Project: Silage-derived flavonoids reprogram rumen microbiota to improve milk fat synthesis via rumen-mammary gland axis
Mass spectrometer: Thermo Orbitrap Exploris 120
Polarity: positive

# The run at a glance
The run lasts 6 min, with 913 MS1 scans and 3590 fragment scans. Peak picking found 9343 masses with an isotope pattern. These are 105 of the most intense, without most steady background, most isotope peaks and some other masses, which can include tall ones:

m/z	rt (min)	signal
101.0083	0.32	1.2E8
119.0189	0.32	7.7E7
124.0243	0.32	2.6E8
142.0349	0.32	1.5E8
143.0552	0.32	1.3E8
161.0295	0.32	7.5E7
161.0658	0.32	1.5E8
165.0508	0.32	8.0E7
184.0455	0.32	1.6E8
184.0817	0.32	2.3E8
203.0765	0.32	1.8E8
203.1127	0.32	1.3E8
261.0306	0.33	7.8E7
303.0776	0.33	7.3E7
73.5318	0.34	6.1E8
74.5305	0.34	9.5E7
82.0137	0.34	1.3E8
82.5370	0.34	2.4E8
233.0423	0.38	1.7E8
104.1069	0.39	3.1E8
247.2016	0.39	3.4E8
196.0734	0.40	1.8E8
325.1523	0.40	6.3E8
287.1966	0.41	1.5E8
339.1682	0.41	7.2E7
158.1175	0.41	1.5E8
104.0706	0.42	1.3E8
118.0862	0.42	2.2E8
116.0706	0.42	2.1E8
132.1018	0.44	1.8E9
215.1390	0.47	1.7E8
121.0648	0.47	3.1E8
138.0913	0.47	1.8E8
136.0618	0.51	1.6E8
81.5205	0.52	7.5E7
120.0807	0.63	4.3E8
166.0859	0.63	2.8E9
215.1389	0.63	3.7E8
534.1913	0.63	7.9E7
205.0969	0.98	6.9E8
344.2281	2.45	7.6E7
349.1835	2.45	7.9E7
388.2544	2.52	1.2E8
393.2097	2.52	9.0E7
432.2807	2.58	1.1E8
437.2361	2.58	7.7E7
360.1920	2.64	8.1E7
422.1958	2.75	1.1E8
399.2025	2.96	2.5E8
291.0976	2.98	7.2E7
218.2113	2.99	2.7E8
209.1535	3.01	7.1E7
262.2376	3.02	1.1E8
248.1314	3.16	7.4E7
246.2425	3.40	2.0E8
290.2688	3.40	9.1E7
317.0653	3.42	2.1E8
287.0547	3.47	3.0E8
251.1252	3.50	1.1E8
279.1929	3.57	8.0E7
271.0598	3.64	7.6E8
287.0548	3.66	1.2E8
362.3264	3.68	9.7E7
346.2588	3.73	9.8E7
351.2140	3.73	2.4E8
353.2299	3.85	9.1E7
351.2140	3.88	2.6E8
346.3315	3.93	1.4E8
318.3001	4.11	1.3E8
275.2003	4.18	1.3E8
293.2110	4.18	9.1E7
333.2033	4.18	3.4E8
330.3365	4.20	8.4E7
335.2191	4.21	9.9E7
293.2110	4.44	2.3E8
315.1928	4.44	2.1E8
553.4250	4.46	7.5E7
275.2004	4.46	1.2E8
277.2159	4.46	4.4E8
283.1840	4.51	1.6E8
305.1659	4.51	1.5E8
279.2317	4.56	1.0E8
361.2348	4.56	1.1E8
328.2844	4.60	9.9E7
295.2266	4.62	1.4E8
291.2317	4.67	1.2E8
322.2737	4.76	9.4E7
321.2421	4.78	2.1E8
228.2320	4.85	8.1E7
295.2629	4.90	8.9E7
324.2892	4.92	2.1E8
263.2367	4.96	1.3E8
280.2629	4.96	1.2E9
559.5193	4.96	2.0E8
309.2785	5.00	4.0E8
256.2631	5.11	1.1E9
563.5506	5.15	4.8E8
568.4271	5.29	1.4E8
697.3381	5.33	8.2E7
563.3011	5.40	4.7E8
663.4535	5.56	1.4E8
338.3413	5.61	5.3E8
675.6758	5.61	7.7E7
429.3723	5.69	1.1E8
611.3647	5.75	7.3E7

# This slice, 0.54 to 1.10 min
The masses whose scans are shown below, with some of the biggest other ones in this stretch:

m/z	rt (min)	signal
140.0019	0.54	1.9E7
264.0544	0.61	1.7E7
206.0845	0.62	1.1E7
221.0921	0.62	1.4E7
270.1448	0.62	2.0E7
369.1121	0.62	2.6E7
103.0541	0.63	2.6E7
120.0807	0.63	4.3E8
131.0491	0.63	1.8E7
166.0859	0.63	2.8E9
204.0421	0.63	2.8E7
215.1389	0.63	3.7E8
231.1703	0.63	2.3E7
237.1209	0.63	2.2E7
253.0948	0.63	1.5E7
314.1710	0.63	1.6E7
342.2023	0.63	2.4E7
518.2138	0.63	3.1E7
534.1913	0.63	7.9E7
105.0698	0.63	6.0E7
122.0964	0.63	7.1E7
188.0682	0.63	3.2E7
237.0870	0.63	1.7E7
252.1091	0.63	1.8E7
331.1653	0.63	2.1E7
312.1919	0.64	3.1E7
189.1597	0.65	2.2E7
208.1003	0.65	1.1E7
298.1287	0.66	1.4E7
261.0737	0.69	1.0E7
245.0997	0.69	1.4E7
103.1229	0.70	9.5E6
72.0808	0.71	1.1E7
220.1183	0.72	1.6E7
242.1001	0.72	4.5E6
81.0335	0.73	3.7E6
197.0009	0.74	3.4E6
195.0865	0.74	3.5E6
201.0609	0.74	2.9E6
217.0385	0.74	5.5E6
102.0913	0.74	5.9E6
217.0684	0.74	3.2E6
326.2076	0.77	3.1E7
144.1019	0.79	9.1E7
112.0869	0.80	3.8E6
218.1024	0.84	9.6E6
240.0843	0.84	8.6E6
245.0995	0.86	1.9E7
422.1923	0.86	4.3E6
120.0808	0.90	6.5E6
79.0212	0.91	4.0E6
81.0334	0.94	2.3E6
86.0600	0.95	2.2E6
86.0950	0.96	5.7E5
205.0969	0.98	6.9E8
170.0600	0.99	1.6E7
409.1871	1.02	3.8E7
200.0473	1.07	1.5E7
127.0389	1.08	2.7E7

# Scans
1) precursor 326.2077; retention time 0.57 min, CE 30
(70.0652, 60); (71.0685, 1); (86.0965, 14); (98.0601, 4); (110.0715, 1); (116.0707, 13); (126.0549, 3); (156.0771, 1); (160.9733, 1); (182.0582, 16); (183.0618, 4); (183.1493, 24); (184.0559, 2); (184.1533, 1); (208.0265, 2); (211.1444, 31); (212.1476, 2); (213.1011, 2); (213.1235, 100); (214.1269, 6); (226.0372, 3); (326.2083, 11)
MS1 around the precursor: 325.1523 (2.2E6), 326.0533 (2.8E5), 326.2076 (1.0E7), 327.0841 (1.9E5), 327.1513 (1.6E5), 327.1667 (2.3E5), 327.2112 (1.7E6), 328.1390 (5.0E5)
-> Ion C16H28N3O4+, likely [M+H]+ of C16H27N3O4; structure open.
Chance of each structure for C16H27N3O4 [M+H]+: 24% Leu-Pro-Pro, CC(C)CC(N)C(=O)N1CCCC1C(=O)N1CCCC1C(=O)O | 23% Ile-Pro-Pro, CCC(C)C(N)C(=O)N1CCCC1C(=O)N1CCCC1C(=O)O | 53% other
Peak assignments: 70.0652 = C4H8N+ | 86.0965 = C5H12N+ | 98.0601 = C5H8NO+ | 116.0707 = C5H10NO2+ | 182.0582 = C9H10O4+• | 183.1493 = C10H19N2O+ | 211.1444 = C11H19N2O2+ | 213.1235 = C10H17N2O3+ | 326.2083 = C16H28N3O4+ precursor

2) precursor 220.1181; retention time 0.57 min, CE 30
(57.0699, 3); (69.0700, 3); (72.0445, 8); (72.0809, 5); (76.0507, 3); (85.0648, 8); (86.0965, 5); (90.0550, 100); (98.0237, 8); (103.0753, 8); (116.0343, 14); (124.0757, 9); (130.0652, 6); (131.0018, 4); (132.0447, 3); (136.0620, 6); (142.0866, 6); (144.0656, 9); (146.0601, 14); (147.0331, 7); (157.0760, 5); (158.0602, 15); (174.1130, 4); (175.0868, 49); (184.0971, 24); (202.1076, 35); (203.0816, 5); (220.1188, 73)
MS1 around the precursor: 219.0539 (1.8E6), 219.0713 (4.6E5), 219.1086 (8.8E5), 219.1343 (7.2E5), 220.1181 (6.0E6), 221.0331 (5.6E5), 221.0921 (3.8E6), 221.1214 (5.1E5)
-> [M+H]+ of C9H17NO5, probably pantothenic acid, CC(C)(CO)C(O)C(=O)NCCC(=O)O.
Chance of each structure for C9H17NO5 [M+H]+: 84% pantothenic acid, CC(C)(CO)C(O)C(=O)NCCC(=O)O | 16% other
Peak assignments: 72.0445 = C3H6NO+ | 72.0809 = C4H10N+ | 85.0648 = C5H9O+ | 86.0965 = C5H12N+ | 90.0550 = C3H8NO2+ | 98.0237 = C4H4NO2+ | 103.0753 = C5H11O2+ | 116.0343 = C4H6NO3+ | 124.0757 = C7H10NO+ | 130.0652 = C9H8N+ | 142.0866 = C7H12NO2+ | 144.0656 = C6H10NO3+ | 184.0971 = C9H14NO3+ | 202.1076 = C9H16NO4+ | 220.1188 = C9H18NO5+ precursor

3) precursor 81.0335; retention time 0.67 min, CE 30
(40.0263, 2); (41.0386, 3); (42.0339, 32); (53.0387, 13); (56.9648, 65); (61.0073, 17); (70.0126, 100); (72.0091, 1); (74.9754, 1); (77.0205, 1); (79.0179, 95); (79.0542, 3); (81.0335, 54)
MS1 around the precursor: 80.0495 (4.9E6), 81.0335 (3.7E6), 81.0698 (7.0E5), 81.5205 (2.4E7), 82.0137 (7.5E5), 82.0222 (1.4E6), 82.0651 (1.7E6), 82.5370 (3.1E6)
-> Ion C5H5O+, likely [M+H]+ of C5H4O; structure open. The spectrum may be mixed.

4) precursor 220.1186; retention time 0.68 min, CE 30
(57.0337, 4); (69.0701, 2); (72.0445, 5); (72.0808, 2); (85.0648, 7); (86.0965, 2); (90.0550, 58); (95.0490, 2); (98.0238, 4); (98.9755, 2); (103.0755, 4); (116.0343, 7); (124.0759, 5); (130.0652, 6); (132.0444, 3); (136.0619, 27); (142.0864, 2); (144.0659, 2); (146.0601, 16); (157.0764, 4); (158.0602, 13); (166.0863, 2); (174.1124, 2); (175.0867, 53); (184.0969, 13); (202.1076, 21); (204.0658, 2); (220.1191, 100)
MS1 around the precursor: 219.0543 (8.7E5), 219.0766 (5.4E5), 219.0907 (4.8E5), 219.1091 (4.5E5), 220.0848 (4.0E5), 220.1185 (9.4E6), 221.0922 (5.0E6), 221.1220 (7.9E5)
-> [M+H]+ of C9H17NO5: pantothenic acid, CC(C)(CO)C(O)C(=O)NCCC(=O)O.
Chance of each structure for C9H17NO5 [M+H]+: 92% pantothenic acid, CC(C)(CO)C(O)C(=O)NCCC(=O)O | 8% other
Peak assignments: 57.0337 = C3H5O+ | 69.0701 = C5H9+ | 72.0445 = C3H6NO+ | 85.0648 = C5H9O+ | 90.0550 = C3H8NO2+ | 98.0238 = C4H4NO2+ | 103.0755 = C5H11O2+ | 116.0343 = C4H6NO3+ | 124.0759 = C7H10NO+ | 130.0652 = C9H8N+ | 132.0444 = C8H6NO+ | 144.0659 = C6H10NO3+ | 184.0969 = C9H14NO3+ | 202.1076 = C9H16NO4+ | 220.1191 = C9H18NO5+ precursor

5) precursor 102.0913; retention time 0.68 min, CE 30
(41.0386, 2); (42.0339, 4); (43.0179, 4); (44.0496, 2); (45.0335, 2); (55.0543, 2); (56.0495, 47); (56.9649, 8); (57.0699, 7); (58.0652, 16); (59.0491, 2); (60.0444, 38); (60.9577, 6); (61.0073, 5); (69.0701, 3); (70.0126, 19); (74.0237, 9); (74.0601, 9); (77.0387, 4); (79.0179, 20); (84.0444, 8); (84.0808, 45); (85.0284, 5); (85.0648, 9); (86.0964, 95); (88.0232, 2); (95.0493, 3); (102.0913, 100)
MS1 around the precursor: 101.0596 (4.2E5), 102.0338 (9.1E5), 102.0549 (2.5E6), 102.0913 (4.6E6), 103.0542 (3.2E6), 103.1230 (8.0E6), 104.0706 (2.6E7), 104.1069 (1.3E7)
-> Ion formula C5H12NO+; adduct and structure open.
Peak assignments: 43.0179 = C2H3O+ | 56.0495 = C3H6N+ | 57.0699 = C4H9+ | 58.0652 = C3H8N+ | 60.0444 = C2H6NO+ | 74.0601 = C3H8NO+ | 84.0808 = C5H10N+ | 85.0648 = C5H9O+ | 102.0913 = C5H12NO+ precursor

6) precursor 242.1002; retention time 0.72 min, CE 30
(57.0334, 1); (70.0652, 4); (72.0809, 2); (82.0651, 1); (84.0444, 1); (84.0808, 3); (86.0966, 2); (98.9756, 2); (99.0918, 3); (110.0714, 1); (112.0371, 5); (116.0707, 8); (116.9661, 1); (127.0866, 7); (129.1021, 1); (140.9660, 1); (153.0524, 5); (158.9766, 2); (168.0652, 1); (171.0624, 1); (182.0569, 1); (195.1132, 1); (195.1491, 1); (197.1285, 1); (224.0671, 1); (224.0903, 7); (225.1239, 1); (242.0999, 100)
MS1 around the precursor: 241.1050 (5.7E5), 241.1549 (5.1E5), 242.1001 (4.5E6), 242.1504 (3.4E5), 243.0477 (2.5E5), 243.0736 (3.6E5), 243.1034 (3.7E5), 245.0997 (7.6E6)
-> Appears at about the same time as scan 2, and the two masses fit one molecule, C9H17NO5, as [M+H]+ there and [M+Na]+ here. [M+Na]+ of C9H17NO5, probably pantothenic acid, CC(C)(CO)C(O)C(=O)NCCC(=O)O. This ion alone may not settle the call.
Peak assignments: 57.0334 = C3H5O+ | 70.0652 = C4H8N+ | 72.0809 = C4H10N+ | 82.0651 = C5H8N+ | 84.0444 = C4H6NO+ | 84.0808 = C5H10N+ | 86.0966 = C5H12N+ | 112.0371 = C3H7NNaO2+ | 116.0707 = C5H10NO2+ | 153.0524 = C6H10NaO3+ | 168.0652 = C8H10NO3+ | 171.0624 = C6H12NaO4+ | 224.0903 = C9H15NNaO4+ | 242.0999 = C9H17NNaO5+ precursor

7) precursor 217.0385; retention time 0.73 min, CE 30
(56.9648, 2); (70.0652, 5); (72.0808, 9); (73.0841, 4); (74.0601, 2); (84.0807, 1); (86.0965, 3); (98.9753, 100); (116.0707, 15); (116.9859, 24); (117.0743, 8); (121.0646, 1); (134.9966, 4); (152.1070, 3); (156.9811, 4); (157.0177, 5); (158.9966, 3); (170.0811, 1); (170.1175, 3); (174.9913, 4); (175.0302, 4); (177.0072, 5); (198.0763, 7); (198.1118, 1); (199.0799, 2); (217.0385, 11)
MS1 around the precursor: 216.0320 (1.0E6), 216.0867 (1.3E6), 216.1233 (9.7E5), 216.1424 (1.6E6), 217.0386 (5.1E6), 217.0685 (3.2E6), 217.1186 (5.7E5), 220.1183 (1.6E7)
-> Likely calcium adduct ion: CaC7H13O5+. The spectrum may be mixed.

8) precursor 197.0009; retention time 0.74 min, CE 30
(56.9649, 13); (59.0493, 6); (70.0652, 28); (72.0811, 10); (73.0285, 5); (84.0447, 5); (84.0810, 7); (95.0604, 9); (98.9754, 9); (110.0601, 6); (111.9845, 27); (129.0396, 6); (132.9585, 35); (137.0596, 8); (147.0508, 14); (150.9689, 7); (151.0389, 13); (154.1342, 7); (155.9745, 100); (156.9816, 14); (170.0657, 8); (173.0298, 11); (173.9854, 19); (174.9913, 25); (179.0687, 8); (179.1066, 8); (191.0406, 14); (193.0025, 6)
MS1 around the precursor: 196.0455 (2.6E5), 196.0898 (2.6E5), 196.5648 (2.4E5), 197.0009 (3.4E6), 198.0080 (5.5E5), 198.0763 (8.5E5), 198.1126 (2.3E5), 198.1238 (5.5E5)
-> Likely metal adduct ion.

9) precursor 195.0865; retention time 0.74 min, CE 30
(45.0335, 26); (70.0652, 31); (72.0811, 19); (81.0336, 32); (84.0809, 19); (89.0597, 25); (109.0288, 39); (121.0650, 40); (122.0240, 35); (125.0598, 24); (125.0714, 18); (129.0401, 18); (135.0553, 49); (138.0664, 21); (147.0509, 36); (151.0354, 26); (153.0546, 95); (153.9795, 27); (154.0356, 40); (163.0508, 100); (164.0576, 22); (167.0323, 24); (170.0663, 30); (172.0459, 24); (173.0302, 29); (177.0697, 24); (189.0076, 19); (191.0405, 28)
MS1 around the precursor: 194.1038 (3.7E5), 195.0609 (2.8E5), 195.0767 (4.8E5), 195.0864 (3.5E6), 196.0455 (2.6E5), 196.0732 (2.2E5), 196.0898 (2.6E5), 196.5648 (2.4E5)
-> Low-mass fragments fit 138.0664 C6H8N3O+, 125.0714 C6H9N2O+, 89.0597 C4H9O2+, 84.0809 C5H10N+, 72.0811 C4H10N+, 70.0652 C4H8N+, 45.0335 C2H5O+. Formula: undetermined. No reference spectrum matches.

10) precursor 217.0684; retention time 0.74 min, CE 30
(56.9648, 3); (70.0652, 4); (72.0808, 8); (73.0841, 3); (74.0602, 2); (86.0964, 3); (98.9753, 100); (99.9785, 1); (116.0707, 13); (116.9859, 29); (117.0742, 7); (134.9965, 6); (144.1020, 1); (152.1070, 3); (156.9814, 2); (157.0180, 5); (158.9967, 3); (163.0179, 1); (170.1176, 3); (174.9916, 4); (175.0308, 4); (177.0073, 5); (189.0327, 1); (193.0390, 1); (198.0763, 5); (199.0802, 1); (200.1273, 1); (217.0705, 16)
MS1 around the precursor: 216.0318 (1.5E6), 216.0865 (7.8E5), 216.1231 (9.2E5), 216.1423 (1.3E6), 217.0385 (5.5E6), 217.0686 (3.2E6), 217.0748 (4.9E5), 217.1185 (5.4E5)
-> Ion formula probably C7H14NaO6+. This ion alone may not settle the call. Much of the strong signal is not assigned to this ion. The spectrum may be mixed.

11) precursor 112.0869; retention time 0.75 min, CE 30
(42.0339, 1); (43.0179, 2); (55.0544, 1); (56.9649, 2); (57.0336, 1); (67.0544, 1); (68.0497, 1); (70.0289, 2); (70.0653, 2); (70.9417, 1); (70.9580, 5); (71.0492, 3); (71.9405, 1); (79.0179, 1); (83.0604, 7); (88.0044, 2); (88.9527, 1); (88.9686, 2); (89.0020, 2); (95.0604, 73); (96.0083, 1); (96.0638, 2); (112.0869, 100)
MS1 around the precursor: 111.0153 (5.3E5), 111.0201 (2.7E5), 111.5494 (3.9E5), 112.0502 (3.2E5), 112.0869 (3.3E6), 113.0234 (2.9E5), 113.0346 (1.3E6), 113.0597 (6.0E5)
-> Ion formula probably C5H10N3+. The call may need more than this one scan.
Chance of each structure for C5H9N3 [M+H]+: 35% Histamine, NCCc1c[nH]cn1 | 65% other
Peak assignments: 83.0604 = C4H7N2+ | 95.0604 = C5H7N2+ | 112.0869 = C5H10N3+ precursor

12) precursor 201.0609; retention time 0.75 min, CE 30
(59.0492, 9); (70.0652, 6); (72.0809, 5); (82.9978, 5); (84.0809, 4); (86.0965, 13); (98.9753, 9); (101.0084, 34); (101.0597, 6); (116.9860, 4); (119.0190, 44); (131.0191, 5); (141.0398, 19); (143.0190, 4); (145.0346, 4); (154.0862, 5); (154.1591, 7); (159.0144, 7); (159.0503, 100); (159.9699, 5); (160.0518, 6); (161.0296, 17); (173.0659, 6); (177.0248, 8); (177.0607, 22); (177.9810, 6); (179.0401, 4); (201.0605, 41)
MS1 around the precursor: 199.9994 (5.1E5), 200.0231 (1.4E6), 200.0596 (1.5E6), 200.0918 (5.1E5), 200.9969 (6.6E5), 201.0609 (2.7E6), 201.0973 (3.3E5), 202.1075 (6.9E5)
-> Neutral losses: C2H2O to 159.0503, C2H4O2 to 141.0398. Formula: undetermined. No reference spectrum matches.

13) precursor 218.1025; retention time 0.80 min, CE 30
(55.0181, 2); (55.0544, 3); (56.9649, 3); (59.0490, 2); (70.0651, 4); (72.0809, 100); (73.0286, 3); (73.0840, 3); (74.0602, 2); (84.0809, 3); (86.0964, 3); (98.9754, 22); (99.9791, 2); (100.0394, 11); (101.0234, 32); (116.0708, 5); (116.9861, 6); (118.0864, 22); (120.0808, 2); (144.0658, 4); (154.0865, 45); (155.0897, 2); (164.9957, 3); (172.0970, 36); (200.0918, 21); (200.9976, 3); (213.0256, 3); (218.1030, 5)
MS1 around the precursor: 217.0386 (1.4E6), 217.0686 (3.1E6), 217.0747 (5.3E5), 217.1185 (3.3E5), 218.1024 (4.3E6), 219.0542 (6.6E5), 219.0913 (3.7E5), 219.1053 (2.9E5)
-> [M+H]+ of C9H15NO5, probably 2-(3-carboxypropanoylamino)-3-methylbutanoic acid, CC(C)C(NC(=O)CCC(=O)O)C(=O)O. Class: Carboxylic acids and derivatives.
Chance of each structure for C9H15NO5 [M+H]+: 71% 2-(3-carboxypropanoylamino)-3-methylbutanoic acid, CC(C)C(NC(=O)CCC(=O)O)C(=O)O | 29% other
Peak assignments: 72.0809 = C4H10N+ valine immonium | 100.0394 = C4H6NO2+ | 101.0234 = C4H5O3+ | 116.0708 = C5H10NO2+ | 118.0864 = C5H12NO2+ | 144.0658 = C6H10NO3+ | 154.0865 = C8H12NO2+ | 172.0970 = C8H14NO3+ | 200.0918 = C9H14NO4+ | 218.1030 = C9H16NO5+ precursor

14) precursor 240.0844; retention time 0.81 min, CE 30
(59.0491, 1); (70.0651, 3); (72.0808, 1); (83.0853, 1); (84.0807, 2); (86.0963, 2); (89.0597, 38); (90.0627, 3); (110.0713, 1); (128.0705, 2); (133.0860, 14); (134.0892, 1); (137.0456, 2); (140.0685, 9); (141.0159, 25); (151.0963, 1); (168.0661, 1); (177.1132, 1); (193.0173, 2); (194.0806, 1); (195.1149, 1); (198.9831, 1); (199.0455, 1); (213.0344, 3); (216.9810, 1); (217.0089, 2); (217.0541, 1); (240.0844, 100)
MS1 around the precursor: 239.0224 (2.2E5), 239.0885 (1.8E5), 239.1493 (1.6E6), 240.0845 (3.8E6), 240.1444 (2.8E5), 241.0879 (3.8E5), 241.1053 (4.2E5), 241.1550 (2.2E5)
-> Appears at about the same time as scan 13, and together they fit one molecule, C9H15NO5, as [M+H]+ there and [M+Na]+ here. That would make the ion C9H15NNaO5+.
Chance of each structure for C9H15NO5 [M+Na]+: 28% 2-(3-carboxypropanoylamino)-3-methylbutanoic acid, CC(C)C(NC(=O)CCC(=O)O)C(=O)O | 72% other
Peak assignments: 70.0651 = C4H8N+ | 84.0807 = C5H10N+ | 86.0963 = C5H12N+ | 89.0597 = C4H9O2+ | 128.0705 = C6H10NO2+ | 133.0860 = C6H13O3+ | 140.0685 = C5H11NNaO2+ | 141.0159 = C4H6NaO4+ | 240.0844 = C9H15NNaO5+ precursor

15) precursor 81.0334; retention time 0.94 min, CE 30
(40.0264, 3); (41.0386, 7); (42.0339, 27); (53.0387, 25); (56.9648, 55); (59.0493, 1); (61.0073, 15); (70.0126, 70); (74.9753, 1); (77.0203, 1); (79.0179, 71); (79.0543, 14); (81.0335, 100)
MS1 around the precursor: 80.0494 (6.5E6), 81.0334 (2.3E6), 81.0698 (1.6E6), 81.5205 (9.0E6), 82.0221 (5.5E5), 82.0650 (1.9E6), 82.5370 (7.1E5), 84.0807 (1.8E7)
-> Ion C5H5O+, likely [M+H]+ of C5H4O; structure open. The spectrum may be mixed.

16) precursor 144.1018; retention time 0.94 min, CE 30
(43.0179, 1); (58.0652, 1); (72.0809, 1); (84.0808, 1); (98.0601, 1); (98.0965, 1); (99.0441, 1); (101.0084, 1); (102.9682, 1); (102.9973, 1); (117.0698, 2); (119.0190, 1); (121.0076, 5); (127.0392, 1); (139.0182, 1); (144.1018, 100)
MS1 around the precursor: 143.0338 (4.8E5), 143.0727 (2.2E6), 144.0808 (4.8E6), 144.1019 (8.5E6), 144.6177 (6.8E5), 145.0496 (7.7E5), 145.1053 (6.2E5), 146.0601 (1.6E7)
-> Ion formula C7H14NO2+; adduct and structure open.

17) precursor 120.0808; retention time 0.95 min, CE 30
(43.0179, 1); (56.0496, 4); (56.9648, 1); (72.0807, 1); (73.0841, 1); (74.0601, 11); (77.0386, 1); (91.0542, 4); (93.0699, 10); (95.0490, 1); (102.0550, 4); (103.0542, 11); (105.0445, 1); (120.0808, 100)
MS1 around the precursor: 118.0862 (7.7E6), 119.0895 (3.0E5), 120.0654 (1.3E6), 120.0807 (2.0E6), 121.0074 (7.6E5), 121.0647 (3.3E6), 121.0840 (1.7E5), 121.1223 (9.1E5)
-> Ion formula C8H10N+; adduct and structure open. May be an in-source fragment.
Peak assignments: 56.0496 = C3H6N+ | 77.0386 = C6H5+ | 91.0542 = C7H7+ | 93.0699 = C7H9+ | 103.0542 = C8H7+ | 120.0808 = C8H10N+ precursor

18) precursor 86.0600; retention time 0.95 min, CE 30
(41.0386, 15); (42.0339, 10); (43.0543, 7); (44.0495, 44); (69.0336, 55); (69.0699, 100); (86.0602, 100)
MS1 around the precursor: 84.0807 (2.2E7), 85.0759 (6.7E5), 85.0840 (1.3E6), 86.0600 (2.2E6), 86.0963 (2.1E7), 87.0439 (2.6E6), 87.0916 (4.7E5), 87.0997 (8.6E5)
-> Ion C4H8NO+, likely [M+H]+ of C4H7NO; structure open. The spectrum may be mixed.
Peak assignments: 41.0386 = C3H5+ | 42.0339 = C2H4N+ | 43.0543 = C3H7+ | 44.0495 = C2H6N+ | 69.0336 = C4H5O+ | 86.0602 = C4H8NO+ precursor

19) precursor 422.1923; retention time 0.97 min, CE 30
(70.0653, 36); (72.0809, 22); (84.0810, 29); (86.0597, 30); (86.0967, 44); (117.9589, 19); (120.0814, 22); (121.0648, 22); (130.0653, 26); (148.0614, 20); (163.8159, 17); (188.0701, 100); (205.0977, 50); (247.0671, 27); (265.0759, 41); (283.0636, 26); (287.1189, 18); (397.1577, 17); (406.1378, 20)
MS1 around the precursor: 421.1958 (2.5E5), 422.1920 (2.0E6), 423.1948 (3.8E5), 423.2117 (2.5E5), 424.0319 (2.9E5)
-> Low-mass fragments fit 148.0614 C6H6N5+, 130.0653 C9H8N+, 121.0648 C8H9O+, 120.0814 C8H10N+, 86.0967 C5H12N+, 86.0597 C4H8NO+, 84.0810 C5H10N+, 72.0809 C4H10N+, 70.0653 C4H8N+. Formula: undetermined. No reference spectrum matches.

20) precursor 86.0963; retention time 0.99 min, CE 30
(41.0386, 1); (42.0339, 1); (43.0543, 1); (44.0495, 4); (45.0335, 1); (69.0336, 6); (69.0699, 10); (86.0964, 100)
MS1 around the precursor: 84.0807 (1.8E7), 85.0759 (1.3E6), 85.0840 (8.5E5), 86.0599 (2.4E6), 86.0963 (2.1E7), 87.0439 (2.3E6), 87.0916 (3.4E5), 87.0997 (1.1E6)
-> Ion C5H12N+, likely [M+H]+ of C5H11N; structure open.
Chance of each structure for C5H11N [M+H]+: 14% 3-methylbutan-1-imine, CC(C)CC=N | 7% Piperidine, C1CCNCC1 | 4% 2-Methylpyrrolidine, CC1CCCN1 | 75% other
Peak assignments: 41.0386 = C3H5+ | 42.0339 = C2H4N+ | 43.0543 = C3H7+ | 44.0495 = C2H6N+ | 69.0699 = C5H9+ | 86.0964 = C5H12N+ precursor

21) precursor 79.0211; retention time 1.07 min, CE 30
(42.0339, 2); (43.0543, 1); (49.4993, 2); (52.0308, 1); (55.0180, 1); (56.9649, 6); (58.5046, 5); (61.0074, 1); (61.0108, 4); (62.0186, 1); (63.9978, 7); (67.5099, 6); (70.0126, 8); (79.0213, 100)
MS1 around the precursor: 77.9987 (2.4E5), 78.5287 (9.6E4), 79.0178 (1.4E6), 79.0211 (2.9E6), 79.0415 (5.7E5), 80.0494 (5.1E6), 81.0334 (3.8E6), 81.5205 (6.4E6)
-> [M+H]+ of C2H6OS, probably Dimethyl sulfoxide, C[S+](C)[O-].

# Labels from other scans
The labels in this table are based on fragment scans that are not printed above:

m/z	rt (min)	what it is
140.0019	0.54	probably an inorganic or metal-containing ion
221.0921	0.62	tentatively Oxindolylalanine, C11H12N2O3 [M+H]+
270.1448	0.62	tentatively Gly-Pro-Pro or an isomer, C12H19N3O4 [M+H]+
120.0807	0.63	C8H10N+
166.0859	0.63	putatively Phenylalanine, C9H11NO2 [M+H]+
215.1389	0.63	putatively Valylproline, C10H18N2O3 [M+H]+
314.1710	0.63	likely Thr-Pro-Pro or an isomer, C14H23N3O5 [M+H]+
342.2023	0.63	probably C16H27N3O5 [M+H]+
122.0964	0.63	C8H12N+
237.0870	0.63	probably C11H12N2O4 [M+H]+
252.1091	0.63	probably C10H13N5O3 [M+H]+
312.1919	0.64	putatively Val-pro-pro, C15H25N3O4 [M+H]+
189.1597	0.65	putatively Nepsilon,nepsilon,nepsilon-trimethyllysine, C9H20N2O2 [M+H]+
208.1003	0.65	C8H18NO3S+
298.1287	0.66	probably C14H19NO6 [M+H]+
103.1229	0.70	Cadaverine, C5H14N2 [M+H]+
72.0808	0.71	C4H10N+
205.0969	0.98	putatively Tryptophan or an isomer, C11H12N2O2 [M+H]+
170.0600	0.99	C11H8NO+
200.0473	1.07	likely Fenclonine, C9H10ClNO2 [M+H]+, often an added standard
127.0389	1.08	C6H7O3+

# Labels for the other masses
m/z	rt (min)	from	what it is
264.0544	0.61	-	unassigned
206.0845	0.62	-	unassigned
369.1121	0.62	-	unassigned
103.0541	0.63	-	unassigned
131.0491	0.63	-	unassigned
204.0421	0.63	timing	probably [M+K]+ of the molecule that gives 166.0859 (putatively Phenylalanine)
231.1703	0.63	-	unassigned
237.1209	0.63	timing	probably [M+Na]+ of the molecule that gives 215.1389 (putatively Valylproline)
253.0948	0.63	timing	probably [M+K]+ of the molecule that gives 215.1389 (putatively Valylproline)
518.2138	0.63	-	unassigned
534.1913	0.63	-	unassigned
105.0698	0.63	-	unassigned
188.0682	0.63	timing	probably [M+Na]+ of the molecule that gives 166.0859 (putatively Phenylalanine)
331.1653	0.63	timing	probably [2M+H]+ of the molecule that gives 166.0859 (putatively Phenylalanine)
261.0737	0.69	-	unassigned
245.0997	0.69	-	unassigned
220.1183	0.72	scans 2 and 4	likely pantothenic acid, C9H17NO5 [M+H]+
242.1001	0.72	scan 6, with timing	probably [M+Na]+ of the molecule that gives 220.1183 (likely pantothenic acid)
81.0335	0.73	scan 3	probably C5H4O [M+H]+ (the spectrum may be mixed)
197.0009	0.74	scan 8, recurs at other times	probably a metal adduct ion (perhaps background, or a peak's tail)
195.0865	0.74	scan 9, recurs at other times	unassigned (perhaps background, or a peak's tail)
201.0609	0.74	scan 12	unassigned
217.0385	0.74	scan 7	probably a calcium adduct ion
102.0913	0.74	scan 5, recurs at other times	C5H12NO+ (perhaps background, or a peak's tail)
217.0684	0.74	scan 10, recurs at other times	tentatively C7H14NaO6+ (the spectrum may be mixed) (perhaps background, or a peak's tail)
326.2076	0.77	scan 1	probably C16H27N3O4 [M+H]+
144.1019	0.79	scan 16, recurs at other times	probably C7H14NO2+ (perhaps background, or a peak's tail)
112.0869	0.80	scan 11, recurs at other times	tentatively C5H10N3+ (perhaps background, or a peak's tail)
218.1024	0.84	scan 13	likely 2-(3-carboxypropanoylamino)-3-methylbutanoic acid, C9H15NO5 [M+H]+
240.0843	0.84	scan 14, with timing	probably [M+Na]+ of the molecule that gives 218.1024 (C9H15NO5)
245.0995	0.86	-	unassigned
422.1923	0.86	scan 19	unassigned
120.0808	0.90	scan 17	C8H10N+
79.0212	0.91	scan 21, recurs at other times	likely Dimethyl sulfoxide, C2H6OS [M+H]+, usually a lab contaminant (perhaps background, or a peak's tail)
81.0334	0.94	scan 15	probably C5H4O [M+H]+ (the spectrum may be mixed)
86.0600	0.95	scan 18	probably C4H7NO [M+H]+ (the spectrum may be mixed)
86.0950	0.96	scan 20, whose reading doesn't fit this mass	unassigned
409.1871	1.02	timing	probably [2M+H]+ of the molecule that gives 205.0969 (putatively Tryptophan or an isomer)

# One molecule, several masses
- At 0.63 min, 4 masses probably come from one molecule, putatively Phenylalanine (C9H11NO2): 166.0859 [M+H]+, 188.0682 [M+Na]+, 204.0421 [M+K]+ and 331.1653 [2M+H]+.
- At 0.63 min, 3 masses probably come from one molecule, putatively Valylproline (C10H18N2O3): 215.1389 [M+H]+, 237.1209 [M+Na]+ and 253.0948 [M+K]+.
- At 0.72 min, 2 masses probably come from one molecule, likely pantothenic acid (C9H17NO5): 220.1183 [M+H]+ and 242.1001 [M+Na]+.
- At 0.84 min, 2 masses probably come from one molecule, likely 2-(3-carboxypropanoylamino)-3-methylbutanoic acid (C9H15NO5): 218.1024 [M+H]+ and 240.0843 [M+Na]+.
- At 0.98 min, 2 masses probably come from one molecule, putatively Tryptophan or an isomer (C11H12N2O2): 205.0969 [M+H]+ and 409.1871 [2M+H]+.